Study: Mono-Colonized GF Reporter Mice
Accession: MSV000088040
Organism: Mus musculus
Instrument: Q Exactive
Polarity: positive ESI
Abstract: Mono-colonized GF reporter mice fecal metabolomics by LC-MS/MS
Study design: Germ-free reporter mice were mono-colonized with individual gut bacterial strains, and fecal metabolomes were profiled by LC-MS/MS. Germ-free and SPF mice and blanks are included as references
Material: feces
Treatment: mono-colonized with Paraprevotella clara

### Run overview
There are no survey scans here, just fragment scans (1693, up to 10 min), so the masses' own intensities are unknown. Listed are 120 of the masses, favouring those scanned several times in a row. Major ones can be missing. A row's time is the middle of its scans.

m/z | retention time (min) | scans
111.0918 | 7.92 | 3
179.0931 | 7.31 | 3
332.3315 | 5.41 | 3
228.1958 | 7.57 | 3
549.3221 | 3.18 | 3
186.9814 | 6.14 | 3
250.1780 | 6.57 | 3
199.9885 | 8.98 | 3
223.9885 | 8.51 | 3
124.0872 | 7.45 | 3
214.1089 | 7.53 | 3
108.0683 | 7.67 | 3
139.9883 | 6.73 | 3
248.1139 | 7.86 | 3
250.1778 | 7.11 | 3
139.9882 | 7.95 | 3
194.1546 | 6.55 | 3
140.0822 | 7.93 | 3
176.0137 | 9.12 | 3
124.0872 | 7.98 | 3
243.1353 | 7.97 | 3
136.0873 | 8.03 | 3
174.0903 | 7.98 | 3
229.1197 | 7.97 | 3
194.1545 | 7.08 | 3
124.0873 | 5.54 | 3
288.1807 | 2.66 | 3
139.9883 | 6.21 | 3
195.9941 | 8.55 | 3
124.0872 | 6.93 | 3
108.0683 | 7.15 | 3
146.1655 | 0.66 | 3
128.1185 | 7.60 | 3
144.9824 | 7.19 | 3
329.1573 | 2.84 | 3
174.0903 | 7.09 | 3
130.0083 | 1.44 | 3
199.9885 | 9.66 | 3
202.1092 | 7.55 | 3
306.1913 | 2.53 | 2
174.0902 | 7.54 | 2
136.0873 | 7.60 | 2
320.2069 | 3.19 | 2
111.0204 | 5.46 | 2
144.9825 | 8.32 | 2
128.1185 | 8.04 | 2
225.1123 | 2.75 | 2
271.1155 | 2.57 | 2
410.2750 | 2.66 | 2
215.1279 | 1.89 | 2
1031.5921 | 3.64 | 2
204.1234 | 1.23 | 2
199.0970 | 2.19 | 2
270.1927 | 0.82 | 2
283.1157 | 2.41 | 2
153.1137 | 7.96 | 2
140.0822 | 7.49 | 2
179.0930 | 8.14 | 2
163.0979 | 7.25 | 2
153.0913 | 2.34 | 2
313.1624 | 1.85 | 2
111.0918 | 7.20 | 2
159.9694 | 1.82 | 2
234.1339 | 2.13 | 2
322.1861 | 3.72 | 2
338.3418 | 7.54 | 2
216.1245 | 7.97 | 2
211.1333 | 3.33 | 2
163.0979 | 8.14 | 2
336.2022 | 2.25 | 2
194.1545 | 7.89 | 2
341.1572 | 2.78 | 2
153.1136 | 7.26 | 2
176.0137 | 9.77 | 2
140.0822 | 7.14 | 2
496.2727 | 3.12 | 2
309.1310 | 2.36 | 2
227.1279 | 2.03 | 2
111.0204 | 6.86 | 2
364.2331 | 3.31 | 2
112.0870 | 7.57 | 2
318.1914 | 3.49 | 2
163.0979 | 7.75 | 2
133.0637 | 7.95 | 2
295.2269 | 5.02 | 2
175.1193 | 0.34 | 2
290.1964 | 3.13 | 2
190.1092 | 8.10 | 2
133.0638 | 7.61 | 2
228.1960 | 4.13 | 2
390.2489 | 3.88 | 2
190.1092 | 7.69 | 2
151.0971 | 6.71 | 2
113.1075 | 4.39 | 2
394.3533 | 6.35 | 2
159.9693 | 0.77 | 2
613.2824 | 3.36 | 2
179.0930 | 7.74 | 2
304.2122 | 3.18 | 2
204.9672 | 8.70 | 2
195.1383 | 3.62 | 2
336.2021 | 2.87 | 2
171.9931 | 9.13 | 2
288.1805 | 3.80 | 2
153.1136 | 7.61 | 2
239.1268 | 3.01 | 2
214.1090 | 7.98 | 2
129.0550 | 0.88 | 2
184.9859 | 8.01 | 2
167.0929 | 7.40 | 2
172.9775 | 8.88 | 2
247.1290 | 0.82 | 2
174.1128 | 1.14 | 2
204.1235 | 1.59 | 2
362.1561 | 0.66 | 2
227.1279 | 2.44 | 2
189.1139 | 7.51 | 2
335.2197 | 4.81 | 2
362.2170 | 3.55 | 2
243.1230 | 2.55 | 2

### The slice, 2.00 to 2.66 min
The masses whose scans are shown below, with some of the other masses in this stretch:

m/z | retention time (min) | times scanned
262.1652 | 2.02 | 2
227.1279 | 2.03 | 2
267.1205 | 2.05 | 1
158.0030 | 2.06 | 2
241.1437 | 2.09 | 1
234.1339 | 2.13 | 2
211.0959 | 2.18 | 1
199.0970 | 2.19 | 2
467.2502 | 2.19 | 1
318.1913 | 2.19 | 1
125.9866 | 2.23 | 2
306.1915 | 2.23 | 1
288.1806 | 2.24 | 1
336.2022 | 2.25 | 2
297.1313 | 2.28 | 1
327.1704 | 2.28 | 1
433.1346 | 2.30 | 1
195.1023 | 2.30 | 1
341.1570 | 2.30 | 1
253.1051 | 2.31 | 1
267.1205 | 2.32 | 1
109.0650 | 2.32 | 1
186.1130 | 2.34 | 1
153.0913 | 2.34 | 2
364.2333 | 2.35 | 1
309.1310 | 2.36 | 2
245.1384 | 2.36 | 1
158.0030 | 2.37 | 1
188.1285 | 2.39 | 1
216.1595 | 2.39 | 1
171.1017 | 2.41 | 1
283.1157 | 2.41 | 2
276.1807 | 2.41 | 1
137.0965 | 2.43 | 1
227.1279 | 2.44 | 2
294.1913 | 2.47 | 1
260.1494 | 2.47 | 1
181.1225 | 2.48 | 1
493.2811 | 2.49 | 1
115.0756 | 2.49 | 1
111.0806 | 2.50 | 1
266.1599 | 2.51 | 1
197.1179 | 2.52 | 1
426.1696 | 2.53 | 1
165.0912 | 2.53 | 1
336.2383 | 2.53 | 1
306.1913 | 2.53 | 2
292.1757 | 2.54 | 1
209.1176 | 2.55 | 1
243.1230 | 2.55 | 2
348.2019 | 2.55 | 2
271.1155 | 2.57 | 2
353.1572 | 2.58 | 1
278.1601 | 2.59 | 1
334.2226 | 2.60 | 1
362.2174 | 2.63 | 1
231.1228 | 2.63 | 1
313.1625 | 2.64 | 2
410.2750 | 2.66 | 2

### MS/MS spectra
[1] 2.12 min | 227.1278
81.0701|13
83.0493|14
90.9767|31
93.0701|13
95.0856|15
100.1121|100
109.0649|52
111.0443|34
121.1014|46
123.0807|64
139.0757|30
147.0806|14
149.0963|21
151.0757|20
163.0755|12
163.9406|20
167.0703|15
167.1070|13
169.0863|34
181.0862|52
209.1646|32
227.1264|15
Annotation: Assigned ions: 181.0862 C10H13O3+, 123.0807 C8H11O+, 109.0649 C7H9O+. C12H19O4+; most likely C12H18O4 as [M+H]+. No structure assigned.

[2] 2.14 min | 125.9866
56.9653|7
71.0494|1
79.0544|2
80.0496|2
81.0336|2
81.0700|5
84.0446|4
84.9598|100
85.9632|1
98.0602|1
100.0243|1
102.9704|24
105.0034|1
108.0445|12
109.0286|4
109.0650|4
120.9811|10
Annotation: Probably not a sample metabolite as such: calcium adduct ion, CaC3H4NO2+.

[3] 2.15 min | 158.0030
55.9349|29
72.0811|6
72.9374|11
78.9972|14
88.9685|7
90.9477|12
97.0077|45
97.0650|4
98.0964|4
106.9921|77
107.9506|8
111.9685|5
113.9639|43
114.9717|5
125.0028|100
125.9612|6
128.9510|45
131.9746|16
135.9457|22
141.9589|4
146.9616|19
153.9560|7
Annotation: Probably not a sample metabolite as such: iron adduct ion, FeC5H10O2+. This scan alone may not settle the call.

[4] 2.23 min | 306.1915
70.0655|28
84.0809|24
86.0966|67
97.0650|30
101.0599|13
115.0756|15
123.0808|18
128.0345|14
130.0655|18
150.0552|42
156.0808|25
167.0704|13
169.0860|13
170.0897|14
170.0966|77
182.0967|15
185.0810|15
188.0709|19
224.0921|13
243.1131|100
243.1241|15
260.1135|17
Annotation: Best ion formula, uncertain: C14H28NO6+. This scan alone may not settle the call.

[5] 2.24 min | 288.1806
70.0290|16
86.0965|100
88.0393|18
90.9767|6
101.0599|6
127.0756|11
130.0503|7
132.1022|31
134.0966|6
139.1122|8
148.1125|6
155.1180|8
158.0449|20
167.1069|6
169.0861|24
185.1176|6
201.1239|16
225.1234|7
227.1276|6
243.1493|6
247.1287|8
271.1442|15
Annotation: Assigned product ions: 132.1022 C6H14NO2+, 86.0965 C5H12N+. Tentatively Asp-C10:0, CCCCCCCCCC(=O)NC(CC(=O)O)C(=O)O or a related isomer (C14H25NO5, [M+H]+). Likely class: Carboxylic acids and derivatives.

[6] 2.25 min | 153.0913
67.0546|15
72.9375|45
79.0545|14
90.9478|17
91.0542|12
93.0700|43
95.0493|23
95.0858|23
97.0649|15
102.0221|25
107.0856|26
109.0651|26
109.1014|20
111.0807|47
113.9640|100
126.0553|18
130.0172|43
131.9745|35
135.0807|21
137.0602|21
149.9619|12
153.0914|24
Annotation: Assigned product ions: 111.0807 C7H11O+, 93.0700 C7H9+. C9H13O2+; most likely C9H12O2 as [M+H]+. No structure assigned.

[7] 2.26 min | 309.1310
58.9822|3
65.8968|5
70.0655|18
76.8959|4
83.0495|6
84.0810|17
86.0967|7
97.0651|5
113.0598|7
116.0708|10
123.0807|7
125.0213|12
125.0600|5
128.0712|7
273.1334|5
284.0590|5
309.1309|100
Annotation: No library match. No confident formula. Low-mass fragments fit 128.0712 C6H10NO2+, 123.0807 C8H11O+, 116.0708 C5H10NO2+, 84.0810 C5H10N+, 70.0655 C4H8N+.

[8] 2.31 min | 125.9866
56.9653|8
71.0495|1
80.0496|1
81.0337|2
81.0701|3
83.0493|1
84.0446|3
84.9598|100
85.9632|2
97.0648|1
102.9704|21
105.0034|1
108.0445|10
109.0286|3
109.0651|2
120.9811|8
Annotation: Probably not a sample metabolite as such: calcium adduct ion, CaC3H4NO2+.

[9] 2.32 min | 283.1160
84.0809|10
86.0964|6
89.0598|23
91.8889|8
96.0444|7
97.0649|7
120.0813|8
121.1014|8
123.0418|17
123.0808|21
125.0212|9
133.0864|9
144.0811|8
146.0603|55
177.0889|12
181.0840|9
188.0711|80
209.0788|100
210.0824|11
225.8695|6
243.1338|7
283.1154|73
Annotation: C12H20NaO6+; most likely C12H20O6 as [M+Na]+. No structure assigned.

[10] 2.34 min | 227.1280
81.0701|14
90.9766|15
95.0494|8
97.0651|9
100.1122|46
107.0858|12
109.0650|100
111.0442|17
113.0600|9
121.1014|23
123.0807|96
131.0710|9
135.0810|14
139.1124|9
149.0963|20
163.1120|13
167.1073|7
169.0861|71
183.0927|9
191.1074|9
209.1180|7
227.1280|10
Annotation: Assigned ions: 169.0861 C9H13O3+, 123.0807 C8H11O+, 109.0650 C7H9O+. C12H19O4+; most likely C12H18O4 as [M+H]+. No structure assigned.

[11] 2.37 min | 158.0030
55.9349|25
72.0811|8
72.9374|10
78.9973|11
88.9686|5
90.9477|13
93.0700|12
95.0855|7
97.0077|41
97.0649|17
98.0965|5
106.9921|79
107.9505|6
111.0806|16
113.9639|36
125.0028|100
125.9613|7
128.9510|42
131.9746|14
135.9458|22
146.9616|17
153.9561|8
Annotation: Probably not a sample metabolite as such: iron adduct ion, FeC5H10O2+. This scan alone may not settle the call.

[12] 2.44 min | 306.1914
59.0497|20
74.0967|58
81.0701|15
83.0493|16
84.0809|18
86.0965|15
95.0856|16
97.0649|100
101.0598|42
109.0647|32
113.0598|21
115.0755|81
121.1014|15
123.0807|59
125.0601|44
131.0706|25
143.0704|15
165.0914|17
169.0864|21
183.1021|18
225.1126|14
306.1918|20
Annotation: Fragment formulas: 123.0807 C8H11O+, 115.0755 C6H11O2+, 97.0649 C6H9O+. Best ion formula, uncertain: C14H28NO6+.

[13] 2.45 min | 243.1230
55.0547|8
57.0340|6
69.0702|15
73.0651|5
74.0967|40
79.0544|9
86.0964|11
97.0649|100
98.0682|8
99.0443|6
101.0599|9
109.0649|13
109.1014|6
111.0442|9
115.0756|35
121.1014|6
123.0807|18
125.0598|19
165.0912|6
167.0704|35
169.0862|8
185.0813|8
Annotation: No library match. No confident formula. Precursor loses C6H10O4 to 97.0649. Low-mass fragments fit 125.0598 C7H9O2+, 123.0807 C8H11O+, 115.0756 C6H11O2+, 97.0649 C6H9O+, 74.0967 C4H12N+.

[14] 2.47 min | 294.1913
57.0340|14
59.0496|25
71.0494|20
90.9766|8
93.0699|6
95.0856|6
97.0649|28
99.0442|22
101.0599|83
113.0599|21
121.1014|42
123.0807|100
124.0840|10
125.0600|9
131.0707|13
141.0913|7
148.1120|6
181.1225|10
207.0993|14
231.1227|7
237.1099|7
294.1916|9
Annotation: Fragments: 123.0807 C8H11O+, 101.0599 C5H9O2+. C13H28NO6+; most likely C13H24O6 as [M+NH4]+. No structure assigned.

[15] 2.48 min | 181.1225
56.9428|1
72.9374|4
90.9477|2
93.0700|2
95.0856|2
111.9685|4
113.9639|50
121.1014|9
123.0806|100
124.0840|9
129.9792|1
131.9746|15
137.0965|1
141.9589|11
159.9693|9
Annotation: Best ion formula, uncertain: C11H17O2+. Another ion of the same compound would help confirm this.

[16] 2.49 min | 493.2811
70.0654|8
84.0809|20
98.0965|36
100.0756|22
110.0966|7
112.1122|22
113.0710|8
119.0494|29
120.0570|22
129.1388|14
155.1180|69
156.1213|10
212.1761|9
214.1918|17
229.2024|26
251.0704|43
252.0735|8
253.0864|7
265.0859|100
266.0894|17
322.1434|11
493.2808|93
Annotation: Fragments: 265.0859 C17H13O3+, 155.1180 C8H15N2O+. Tentatively O=C1C2c3cc(ccc3OC2c2ccc(O)cc2)C2CC(O)=NCCCN1CCCCNCCCN2 or a related isomer (C28H36N4O4, [M+H]+).
Ranked candidates for C28H36N4O4 [M+H]+:
- O=C1C2c3cc(ccc3OC2c2ccc(O)cc2)C2CC(O)=NCCCN1CCCCNCCCN2: 0.37
- O=C1CC2NCCCCNCCCN(CCCN1)C(=O)C1c3cc2ccc3OC1c1ccc(O)cc1: 0.08
- O=C1CC2NCCCNCCCCN(CCCN1)C(=O)C=Cc1ccc(O)c(c1)Oc1ccc2cc1: 0.08
- O=C1CC2NCCCNCCCCN(CCCN1)C(=O)C1c3c(cccc32)OC1c1ccc(O)cc1: 0.06
- something else: 0.41

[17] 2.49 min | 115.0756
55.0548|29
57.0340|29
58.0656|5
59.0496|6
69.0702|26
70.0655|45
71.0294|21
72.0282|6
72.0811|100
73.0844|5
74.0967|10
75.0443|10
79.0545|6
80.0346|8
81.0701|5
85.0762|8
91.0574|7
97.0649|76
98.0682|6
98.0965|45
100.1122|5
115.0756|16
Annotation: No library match. No confident formula. Precursor loses H2O to 97.0649, CH2O2 to 69.0702, C2H4O2 to 55.0548. Low-mass fragments fit 97.0649 C6H9O+, 70.0655 C4H8N+, 69.0702 C5H9+, 57.0340 C3H5O+, 55.0548 C4H7+.

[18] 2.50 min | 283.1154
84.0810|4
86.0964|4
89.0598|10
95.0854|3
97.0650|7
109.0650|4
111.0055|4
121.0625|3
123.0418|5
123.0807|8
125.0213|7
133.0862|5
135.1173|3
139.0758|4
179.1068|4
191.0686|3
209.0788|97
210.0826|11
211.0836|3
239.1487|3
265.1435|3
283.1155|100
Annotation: Assigned ions: 209.0788 C9H14NaO4+, 89.0598 C4H9O2+. C12H20NaO6+; most likely C12H20O6 as [M+Na]+. No structure assigned.

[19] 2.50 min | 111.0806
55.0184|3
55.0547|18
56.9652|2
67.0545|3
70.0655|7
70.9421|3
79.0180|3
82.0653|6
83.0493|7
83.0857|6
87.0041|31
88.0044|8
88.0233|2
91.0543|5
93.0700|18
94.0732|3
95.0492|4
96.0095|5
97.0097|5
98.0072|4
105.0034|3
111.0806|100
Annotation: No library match. No confident formula. Precursor loses H2O to 93.0700, CO to 83.0857, C2H4 to 83.0493, C4H8 to 55.0184. Low-mass fragments fit 93.0700 C7H9+, 83.0493 C5H7O+, 82.0653 C5H8N+, 70.0655 C4H8N+, 55.0547 C4H7+.

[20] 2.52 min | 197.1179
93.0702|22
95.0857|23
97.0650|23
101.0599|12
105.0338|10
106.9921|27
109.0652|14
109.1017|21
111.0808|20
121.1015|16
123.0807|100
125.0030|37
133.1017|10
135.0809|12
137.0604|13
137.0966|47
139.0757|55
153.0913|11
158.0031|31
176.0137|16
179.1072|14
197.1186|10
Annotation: Fragment formulas: 139.0757 C8H11O2+, 137.0966 C9H13O+, 123.0807 C8H11O+, 97.0650 C6H9O+, 95.0857 C7H11+, 93.0702 C7H9+. Best ion formula, uncertain: C11H17O3+.

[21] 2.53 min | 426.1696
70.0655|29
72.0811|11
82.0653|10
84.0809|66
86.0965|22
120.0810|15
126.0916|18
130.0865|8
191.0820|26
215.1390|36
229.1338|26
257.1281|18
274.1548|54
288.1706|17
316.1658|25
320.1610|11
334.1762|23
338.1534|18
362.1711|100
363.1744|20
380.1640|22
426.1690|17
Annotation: Fragment formulas: 362.1711 C18H24N3O5+, 274.1548 C15H20N3O2+, 215.1390 C10H19N2O3+, 84.0809 C5H10N+. Best ion formula, uncertain: C19H28N3O6S+.

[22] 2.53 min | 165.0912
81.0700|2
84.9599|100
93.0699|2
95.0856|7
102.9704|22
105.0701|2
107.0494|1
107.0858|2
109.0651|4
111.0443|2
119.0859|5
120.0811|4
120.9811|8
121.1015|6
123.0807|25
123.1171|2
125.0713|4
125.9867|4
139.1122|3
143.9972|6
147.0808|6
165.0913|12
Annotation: Assigned ions: 123.0807 C8H11O+, 95.0856 C7H11+. Ion formula C10H13O2+; adduct and structure open. Much of the strong signal is not assigned to this ion.

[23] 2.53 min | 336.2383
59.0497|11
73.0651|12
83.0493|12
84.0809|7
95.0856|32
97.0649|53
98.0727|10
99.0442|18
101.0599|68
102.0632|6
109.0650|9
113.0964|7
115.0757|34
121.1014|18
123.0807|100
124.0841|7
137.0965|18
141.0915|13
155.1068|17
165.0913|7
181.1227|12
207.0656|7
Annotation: Peaks explained: 123.0807 C8H11O+, 101.0599 C5H9O2+, 97.0649 C6H9O+. C16H34NO6+; most likely C16H30O6 as [M+NH4]+. No structure assigned.

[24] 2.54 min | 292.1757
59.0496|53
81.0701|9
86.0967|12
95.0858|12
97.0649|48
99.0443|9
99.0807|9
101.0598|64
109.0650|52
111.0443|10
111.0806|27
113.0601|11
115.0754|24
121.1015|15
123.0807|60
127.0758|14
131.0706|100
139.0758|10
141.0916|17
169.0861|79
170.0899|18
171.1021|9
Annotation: Assigned ions: 131.0706 C6H11O3+, 101.0598 C5H9O2+. C13H26NO6+; most likely C13H22O6 as [M+NH4]+. No structure assigned.

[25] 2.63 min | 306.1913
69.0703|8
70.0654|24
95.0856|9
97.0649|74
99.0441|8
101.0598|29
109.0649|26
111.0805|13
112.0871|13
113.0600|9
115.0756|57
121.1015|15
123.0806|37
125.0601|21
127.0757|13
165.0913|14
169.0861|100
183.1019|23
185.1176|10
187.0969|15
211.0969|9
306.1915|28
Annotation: Best ion formula, uncertain: C14H28NO6+. Another ion of the same compound would help confirm this.

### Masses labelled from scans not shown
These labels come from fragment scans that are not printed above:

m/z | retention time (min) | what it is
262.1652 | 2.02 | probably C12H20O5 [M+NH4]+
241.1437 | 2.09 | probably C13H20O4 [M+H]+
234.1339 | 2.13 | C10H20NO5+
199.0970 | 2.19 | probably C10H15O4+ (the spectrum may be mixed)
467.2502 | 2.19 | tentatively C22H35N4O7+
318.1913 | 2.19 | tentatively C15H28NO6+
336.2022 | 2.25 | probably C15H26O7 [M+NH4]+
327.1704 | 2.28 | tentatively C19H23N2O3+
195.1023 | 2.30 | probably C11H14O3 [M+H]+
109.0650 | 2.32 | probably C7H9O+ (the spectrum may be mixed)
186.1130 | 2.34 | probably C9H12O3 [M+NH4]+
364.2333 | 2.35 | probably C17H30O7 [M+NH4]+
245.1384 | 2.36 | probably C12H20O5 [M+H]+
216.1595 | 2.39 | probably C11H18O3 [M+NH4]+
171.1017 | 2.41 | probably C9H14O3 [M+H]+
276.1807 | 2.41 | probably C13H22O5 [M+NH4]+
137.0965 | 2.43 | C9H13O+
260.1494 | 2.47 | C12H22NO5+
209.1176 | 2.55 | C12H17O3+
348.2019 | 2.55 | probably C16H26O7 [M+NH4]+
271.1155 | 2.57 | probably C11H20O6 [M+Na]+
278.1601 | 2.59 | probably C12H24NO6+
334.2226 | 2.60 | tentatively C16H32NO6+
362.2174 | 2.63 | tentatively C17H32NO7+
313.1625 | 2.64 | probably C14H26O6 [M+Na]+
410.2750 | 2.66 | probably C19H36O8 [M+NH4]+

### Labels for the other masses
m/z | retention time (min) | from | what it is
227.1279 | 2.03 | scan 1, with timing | probably [M+H-H2O]+ of the molecule that gives 262.1652 (C12H20O5)
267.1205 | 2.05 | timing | probably [M+Na]+ of the molecule that gives 262.1652 (C12H20O5)
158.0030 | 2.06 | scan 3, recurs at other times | probably an iron adduct ion (perhaps background, or a peak's tail)
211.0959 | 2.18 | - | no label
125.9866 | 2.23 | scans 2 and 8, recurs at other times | probably a calcium adduct ion (perhaps background, or a peak's tail)
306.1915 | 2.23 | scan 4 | tentatively C14H28NO6+
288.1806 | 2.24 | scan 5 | tentatively Asp-C10:0 or an isomer, C14H25NO5 [M+H]+, though it lies in a PEG-type series
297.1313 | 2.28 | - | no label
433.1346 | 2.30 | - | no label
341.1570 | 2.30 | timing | probably [M+Na]+ of the molecule that gives 336.2022 (C15H26O7)
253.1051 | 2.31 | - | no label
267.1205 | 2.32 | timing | probably [M+Na]+ of the molecule that gives 245.1384 (C12H20O5)
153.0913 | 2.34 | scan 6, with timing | probably [M+H-H2O]+ of the molecule that gives 171.1017 (C9H14O3)
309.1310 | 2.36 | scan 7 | no label
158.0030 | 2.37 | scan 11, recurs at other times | probably an iron adduct ion (perhaps background, or a peak's tail)
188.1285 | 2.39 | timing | probably [M+NH4]+ of the molecule that gives 171.1017 (C9H14O3)
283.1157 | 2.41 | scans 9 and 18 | probably C12H20O6 [M+Na]+
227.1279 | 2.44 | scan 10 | probably C12H18O4 [M+H]+
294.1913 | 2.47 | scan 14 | probably C13H24O6 [M+NH4]+
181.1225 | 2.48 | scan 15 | tentatively C11H17O2+
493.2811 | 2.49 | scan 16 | tentatively O=C1C2c3cc(ccc3OC2c2ccc(O)cc2)C2CC(O)=NCCCN1CCCCNCCCN2 or an isomer, C28H36N4O4 [M+H]+
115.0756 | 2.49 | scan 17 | no label
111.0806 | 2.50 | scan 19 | no label
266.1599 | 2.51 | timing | probably [M+NH4]+ of the molecule that gives 271.1155 (C11H20O6)
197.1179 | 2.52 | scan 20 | tentatively C11H17O3+
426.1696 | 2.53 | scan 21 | tentatively C19H28N3O6S+
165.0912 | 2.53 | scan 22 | probably C10H13O2+ (the spectrum may be mixed)
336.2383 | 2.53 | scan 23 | probably C16H30O6 [M+NH4]+
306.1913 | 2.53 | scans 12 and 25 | tentatively C14H28NO6+
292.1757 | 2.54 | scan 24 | probably C13H22O6 [M+NH4]+
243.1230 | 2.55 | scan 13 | no label
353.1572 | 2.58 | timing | probably [M+Na]+ of the molecule that gives 348.2019 (C16H26O7)
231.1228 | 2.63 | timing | probably [M+H-H2O]+ of the molecule that gives 271.1155 (C11H20O6)

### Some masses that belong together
- At 2.02 min, 3 masses probably come from one molecule, C12H20O5: 262.1652 [M+NH4]+, 267.1205 [M+Na]+ and 227.1279 [M+H-H2O]+.
- At 2.25 min, 2 masses probably come from one molecule, C15H26O7: 336.2022 [M+NH4]+ and 341.1570 [M+Na]+.
- At 2.36 min, 2 masses probably come from one molecule, C12H20O5: 245.1384 [M+H]+ and 267.1205 [M+Na]+.
- At 2.41 min, 3 masses probably come from one molecule, C9H14O3: 171.1017 [M+H]+, 188.1285 [M+NH4]+ and 153.0913 [M+H-H2O]+.
- At 2.55 min, 2 masses probably come from one molecule, C16H26O7: 348.2019 [M+NH4]+ and 353.1572 [M+Na]+.
- At 2.57 min, 3 masses probably come from one molecule, C11H20O6: 271.1155 [M+Na]+, 266.1599 [M+NH4]+ and 231.1228 [M+H-H2O]+.